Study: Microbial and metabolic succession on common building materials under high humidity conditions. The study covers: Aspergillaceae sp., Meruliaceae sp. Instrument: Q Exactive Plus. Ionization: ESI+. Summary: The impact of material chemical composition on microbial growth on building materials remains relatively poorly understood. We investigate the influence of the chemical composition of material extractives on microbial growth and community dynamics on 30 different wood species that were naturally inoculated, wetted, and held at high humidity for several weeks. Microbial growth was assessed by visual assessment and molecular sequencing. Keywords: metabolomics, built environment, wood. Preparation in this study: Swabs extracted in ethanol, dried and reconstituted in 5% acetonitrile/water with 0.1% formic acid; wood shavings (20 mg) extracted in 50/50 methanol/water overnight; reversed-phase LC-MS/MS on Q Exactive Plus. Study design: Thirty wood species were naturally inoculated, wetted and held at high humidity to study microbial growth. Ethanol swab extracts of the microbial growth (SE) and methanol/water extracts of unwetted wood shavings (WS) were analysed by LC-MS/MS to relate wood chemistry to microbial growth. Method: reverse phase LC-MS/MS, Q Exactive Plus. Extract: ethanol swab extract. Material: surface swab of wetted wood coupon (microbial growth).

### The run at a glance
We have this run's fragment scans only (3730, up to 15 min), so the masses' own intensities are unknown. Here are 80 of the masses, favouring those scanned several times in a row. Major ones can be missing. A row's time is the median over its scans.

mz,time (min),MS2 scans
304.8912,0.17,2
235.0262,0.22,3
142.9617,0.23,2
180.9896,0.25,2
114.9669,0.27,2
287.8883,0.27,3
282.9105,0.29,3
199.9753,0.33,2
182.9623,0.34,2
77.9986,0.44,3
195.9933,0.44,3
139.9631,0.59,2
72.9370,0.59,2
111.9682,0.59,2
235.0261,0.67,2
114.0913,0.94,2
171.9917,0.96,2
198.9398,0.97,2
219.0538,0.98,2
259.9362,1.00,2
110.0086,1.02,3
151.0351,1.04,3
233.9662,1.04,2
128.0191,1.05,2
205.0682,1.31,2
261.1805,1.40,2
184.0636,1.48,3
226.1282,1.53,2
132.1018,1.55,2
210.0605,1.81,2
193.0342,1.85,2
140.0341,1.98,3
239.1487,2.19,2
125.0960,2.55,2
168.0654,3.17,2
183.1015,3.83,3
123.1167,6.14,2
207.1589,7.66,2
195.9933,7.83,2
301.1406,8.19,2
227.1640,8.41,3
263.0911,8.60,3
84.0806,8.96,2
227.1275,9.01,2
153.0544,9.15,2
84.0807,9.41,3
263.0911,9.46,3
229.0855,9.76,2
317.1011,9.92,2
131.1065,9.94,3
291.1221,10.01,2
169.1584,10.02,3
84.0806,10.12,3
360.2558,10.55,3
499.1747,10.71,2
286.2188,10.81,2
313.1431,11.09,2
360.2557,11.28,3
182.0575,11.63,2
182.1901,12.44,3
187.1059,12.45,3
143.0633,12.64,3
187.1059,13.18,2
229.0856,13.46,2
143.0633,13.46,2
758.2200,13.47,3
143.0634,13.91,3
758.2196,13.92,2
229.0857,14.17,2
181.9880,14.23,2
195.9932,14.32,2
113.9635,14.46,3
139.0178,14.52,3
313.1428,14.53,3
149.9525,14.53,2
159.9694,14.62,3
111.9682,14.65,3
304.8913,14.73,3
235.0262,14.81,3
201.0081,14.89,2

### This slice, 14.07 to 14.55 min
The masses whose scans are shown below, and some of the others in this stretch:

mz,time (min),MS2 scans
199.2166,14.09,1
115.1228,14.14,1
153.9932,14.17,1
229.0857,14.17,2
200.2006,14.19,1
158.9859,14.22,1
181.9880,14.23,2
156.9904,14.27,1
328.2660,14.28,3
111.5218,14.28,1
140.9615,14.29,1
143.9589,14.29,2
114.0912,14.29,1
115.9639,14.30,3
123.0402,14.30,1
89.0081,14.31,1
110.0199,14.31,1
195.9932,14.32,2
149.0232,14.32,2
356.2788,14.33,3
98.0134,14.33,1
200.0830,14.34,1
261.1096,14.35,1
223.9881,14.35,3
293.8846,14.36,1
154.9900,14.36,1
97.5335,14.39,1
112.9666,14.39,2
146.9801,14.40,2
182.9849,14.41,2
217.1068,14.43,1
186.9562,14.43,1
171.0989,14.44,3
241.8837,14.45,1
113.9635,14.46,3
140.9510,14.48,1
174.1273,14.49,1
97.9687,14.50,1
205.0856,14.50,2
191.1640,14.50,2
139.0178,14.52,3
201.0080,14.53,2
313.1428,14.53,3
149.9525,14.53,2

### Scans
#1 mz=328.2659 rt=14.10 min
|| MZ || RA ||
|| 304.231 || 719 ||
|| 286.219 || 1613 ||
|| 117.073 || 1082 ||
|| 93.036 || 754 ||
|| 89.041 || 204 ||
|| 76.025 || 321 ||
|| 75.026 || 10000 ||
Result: Precursor loses C3H6 to 286.219. Ranked ion formulas (unconfirmed): C19H38NOS+ 0.30.

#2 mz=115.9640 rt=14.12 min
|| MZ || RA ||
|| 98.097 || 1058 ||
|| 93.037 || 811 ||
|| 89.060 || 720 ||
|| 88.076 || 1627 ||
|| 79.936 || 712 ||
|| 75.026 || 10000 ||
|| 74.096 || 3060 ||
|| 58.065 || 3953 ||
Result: Unassigned.

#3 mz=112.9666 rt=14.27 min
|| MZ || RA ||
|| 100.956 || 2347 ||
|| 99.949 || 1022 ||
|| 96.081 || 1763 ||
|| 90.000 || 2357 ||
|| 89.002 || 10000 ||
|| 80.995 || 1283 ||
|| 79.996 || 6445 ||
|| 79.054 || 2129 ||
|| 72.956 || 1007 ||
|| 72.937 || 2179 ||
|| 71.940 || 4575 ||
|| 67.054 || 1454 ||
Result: Unassigned.

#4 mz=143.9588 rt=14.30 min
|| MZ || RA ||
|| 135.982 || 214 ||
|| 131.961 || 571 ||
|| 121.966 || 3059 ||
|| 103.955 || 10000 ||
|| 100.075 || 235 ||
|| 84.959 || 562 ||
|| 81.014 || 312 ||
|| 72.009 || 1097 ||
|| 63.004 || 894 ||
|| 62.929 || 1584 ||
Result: Likely inorganic or metal-containing ion.

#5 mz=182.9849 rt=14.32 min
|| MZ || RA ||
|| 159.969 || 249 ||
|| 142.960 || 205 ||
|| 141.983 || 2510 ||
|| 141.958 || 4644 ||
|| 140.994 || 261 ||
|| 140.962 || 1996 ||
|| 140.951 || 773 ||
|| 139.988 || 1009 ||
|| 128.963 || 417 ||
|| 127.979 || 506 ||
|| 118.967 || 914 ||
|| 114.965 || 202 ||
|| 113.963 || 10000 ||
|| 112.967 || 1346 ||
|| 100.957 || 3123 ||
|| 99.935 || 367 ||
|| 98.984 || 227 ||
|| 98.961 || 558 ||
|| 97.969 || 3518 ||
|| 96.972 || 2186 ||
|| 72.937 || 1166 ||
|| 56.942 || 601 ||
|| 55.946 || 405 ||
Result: Likely inorganic or metal-containing ion.

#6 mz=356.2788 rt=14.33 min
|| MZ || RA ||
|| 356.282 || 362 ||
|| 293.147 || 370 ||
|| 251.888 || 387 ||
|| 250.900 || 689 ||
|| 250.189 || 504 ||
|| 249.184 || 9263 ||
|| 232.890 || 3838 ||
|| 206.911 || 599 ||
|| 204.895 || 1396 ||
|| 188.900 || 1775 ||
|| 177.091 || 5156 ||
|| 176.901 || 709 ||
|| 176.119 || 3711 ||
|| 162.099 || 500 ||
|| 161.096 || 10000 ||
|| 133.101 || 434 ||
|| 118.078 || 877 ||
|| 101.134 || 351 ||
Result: Ranked ion formulas (unconfirmed): C20H38NO4+ 0.26.

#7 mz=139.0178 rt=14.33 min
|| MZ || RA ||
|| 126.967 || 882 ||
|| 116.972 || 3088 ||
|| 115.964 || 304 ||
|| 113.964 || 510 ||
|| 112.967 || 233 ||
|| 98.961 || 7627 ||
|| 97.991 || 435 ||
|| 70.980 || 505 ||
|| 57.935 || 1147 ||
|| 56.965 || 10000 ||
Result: Likely inorganic or metal-containing ion.

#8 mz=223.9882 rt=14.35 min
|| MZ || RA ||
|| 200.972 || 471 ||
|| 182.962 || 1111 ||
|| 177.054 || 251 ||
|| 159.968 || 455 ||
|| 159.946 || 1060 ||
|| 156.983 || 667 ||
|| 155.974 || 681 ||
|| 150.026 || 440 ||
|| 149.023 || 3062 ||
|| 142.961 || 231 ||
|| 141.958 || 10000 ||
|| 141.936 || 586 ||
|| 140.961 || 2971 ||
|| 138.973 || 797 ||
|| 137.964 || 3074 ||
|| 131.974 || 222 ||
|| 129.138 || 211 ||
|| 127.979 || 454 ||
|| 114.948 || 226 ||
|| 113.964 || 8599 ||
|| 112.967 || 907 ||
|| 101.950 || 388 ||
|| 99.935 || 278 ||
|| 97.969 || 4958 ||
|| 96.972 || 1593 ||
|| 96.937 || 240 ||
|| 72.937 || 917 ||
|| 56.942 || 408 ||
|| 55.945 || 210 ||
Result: Likely inorganic or metal-containing ion.

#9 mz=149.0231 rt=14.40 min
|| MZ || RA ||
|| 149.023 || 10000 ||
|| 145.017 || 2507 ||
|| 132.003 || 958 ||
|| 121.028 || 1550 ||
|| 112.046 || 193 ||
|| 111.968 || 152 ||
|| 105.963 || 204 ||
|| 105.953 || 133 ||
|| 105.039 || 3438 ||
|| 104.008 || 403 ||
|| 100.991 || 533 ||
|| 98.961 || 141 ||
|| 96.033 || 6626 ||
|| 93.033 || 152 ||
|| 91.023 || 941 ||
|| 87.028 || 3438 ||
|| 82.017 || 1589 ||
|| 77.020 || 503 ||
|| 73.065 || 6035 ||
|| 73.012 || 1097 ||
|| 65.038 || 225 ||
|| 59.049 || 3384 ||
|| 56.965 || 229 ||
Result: Best ion formula, uncertain: C8H5O3+. A better scan would help confirm this. Much of the strong signal is not assigned to this ion.

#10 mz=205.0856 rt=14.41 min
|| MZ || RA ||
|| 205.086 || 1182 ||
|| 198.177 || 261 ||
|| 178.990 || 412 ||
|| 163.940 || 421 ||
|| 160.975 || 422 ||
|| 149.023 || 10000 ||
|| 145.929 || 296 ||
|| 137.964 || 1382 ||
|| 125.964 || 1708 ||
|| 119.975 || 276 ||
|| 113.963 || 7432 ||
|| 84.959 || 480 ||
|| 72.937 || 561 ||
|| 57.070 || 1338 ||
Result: Tentatively Monobutyl phthalate, CCCCOC(=O)c1ccccc1C(=O)O or a related isomer (C12H14O4, [M+H-H2O]+).
Candidates for C12H14O4 [M+H-H2O]+, with the chance of each: Monobutyl phthalate, CCCCOC(=O)c1ccccc1C(=O)O 0.26; other 0.74
Assigned peaks: m/z 205.086 C12H13O3+ precursor; m/z 149.023 C8H5O3+ (loss of C4H8); m/z 57.070 C4H9+ (loss of C8H4O3)

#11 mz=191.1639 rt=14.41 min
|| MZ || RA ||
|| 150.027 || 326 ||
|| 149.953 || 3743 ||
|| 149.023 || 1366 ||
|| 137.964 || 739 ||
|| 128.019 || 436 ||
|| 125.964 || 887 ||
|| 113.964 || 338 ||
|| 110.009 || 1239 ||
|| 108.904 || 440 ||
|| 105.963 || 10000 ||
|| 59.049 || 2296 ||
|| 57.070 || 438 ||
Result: Best ion formula, uncertain: C10H23O3+. A better scan would help confirm this. Much of the strong signal is not assigned to this ion.

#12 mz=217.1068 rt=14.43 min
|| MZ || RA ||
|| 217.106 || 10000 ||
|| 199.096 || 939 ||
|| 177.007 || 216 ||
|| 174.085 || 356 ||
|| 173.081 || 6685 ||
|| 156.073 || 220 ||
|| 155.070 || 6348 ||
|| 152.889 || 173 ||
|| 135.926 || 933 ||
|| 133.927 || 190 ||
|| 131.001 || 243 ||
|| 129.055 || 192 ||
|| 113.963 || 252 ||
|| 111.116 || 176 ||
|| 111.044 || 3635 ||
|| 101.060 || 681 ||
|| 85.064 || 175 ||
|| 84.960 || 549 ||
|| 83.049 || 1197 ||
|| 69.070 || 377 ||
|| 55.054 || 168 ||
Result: [M+H]+ of C10H16O5; best candidate, uncertain: Lactone G (AA-DEG), O=C1CCCCC(=O)OCCOCCO1.
Candidates for C10H16O5 [M+H]+, with the chance of each: Lactone G (AA-DEG), O=C1CCCCC(=O)OCCOCCO1 0.61; other 0.39
Assigned peaks: m/z 217.106 C10H17O5+ precursor; m/z 199.096 C10H15O4+ (loss of H2O); m/z 173.081 C8H13O4+ (loss of C2H4O); m/z 155.070 C8H11O3+ (loss of C2H6O2); m/z 111.044 C6H7O2+ (loss of C4H10O3); m/z 101.060 C5H9O2+ (loss of C5H8O3); m/z 83.049 C5H7O+ (loss of C5H10O4); m/z 69.070 C5H9+ (loss of C5H8O5)

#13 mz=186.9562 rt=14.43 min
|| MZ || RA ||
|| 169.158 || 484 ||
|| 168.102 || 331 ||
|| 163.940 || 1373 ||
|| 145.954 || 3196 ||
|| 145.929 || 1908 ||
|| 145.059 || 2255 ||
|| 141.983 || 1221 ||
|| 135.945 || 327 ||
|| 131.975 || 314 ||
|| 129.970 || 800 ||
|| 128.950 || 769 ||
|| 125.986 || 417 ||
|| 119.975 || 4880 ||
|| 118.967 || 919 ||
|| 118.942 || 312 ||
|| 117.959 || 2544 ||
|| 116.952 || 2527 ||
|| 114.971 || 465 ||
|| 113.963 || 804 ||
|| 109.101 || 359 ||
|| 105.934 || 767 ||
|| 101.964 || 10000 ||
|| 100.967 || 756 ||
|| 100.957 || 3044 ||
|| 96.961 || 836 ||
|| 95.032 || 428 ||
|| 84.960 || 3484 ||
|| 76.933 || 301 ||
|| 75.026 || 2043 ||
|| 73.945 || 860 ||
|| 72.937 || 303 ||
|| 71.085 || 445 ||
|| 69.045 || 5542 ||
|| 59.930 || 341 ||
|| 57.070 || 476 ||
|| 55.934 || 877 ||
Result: Likely inorganic or metal-containing ion.

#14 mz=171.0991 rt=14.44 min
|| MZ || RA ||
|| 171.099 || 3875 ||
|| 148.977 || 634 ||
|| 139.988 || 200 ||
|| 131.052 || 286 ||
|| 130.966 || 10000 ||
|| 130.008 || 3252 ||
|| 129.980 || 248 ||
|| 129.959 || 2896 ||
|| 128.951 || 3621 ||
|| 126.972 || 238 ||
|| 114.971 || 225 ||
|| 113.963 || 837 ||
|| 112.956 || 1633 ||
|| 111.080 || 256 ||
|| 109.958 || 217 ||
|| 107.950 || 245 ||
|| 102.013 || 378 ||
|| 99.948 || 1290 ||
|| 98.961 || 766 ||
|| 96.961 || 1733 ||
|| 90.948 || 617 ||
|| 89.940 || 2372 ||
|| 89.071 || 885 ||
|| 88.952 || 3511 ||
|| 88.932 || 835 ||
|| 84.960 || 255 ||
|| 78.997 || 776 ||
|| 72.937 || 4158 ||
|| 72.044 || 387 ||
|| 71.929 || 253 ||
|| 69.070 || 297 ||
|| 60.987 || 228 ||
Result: Ion formula C7H16NaO3+; adduct and structure open. This ion alone may not settle the call. Much of the strong signal is not assigned to this ion.

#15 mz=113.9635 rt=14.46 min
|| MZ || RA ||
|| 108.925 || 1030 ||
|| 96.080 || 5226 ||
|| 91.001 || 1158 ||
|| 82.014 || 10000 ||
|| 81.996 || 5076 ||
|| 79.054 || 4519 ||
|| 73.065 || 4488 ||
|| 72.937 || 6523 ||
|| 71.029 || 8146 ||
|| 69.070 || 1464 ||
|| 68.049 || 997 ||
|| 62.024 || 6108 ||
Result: No confident match or formula.

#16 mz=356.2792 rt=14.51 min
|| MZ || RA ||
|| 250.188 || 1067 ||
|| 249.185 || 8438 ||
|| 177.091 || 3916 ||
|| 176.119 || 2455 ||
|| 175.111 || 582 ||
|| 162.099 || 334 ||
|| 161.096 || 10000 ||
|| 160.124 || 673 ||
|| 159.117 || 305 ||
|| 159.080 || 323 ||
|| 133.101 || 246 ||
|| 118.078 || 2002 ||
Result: [M+NH4]+ of C20H34O4; best candidate, uncertain: 1,4-bis(2-tert-butylperoxypropan-2-yl)benzene, CC(C)(C)OOC(C)(C)c1ccc(C(C)(C)OOC(C)(C)C)cc1.
Candidates for C20H34O4 [M+NH4]+, with the chance of each: 1,4-bis(2-tert-butylperoxypropan-2-yl)benzene, CC(C)(C)OOC(C)(C)c1ccc(C(C)(C)OOC(C)(C)C)cc1 0.57; other 0.43
Assigned peaks: m/z 177.091 C11H13O2+; m/z 176.119 C12H16O+•; m/z 175.111 C12H15O+; m/z 161.096 C11H13O+; m/z 118.078 C9H10+•

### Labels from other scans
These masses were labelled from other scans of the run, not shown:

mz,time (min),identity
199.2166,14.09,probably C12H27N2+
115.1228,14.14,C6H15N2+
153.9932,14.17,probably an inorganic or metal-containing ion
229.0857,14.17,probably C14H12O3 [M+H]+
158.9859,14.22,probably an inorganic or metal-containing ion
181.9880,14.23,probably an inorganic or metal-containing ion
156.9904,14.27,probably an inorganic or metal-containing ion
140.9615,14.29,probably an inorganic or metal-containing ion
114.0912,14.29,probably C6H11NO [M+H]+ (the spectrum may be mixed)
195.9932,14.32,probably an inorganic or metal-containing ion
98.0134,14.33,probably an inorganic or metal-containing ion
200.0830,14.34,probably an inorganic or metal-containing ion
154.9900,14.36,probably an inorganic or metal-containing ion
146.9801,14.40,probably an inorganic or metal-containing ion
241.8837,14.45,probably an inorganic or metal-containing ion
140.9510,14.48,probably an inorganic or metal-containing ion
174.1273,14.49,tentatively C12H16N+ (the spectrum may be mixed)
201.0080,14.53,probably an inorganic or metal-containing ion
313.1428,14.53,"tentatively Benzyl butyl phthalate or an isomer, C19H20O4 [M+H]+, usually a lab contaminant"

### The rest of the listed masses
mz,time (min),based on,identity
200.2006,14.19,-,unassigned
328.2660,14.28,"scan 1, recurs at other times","unassigned (perhaps background, or a peak's tail)"
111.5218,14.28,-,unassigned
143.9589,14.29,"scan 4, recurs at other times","probably an inorganic or metal-containing ion (perhaps background, or a peak's tail)"
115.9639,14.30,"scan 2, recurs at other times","unassigned (perhaps background, or a peak's tail)"
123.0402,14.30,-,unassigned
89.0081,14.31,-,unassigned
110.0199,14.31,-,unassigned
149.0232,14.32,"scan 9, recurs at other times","tentatively C8H5O3+ (the spectrum may be mixed) (perhaps background, or a peak's tail)"
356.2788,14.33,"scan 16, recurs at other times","tentatively 1,4-bis(2-tert-butylperoxypropan-2-yl)benzene, C20H34O4 [M+NH4]+, usually a lab contaminant (perhaps background, or a peak's tail)"
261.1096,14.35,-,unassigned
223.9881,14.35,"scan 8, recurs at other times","probably an inorganic or metal-containing ion (perhaps background, or a peak's tail)"
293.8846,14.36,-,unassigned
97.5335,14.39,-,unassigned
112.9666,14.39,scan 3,unassigned
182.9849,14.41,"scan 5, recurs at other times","probably an inorganic or metal-containing ion (perhaps background, or a peak's tail)"
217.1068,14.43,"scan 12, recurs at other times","tentatively Lactone G (AA-DEG), C10H16O5 [M+H]+, usually a lab contaminant (perhaps background, or a peak's tail)"
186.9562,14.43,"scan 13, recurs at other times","probably an inorganic or metal-containing ion (perhaps background, or a peak's tail)"
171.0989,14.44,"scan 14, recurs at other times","probably C7H16NaO3+ (the spectrum may be mixed) (perhaps background, or a peak's tail)"
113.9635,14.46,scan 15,unassigned
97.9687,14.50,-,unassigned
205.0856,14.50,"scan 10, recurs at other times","tentatively Monobutyl phthalate or an isomer, C12H14O4 [M+H-H2O]+, usually a lab contaminant (perhaps background, or a peak's tail)"
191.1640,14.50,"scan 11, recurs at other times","tentatively C10H23O3+ (the spectrum may be mixed) (perhaps background, or a peak's tail)"
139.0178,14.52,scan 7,probably an inorganic or metal-containing ion
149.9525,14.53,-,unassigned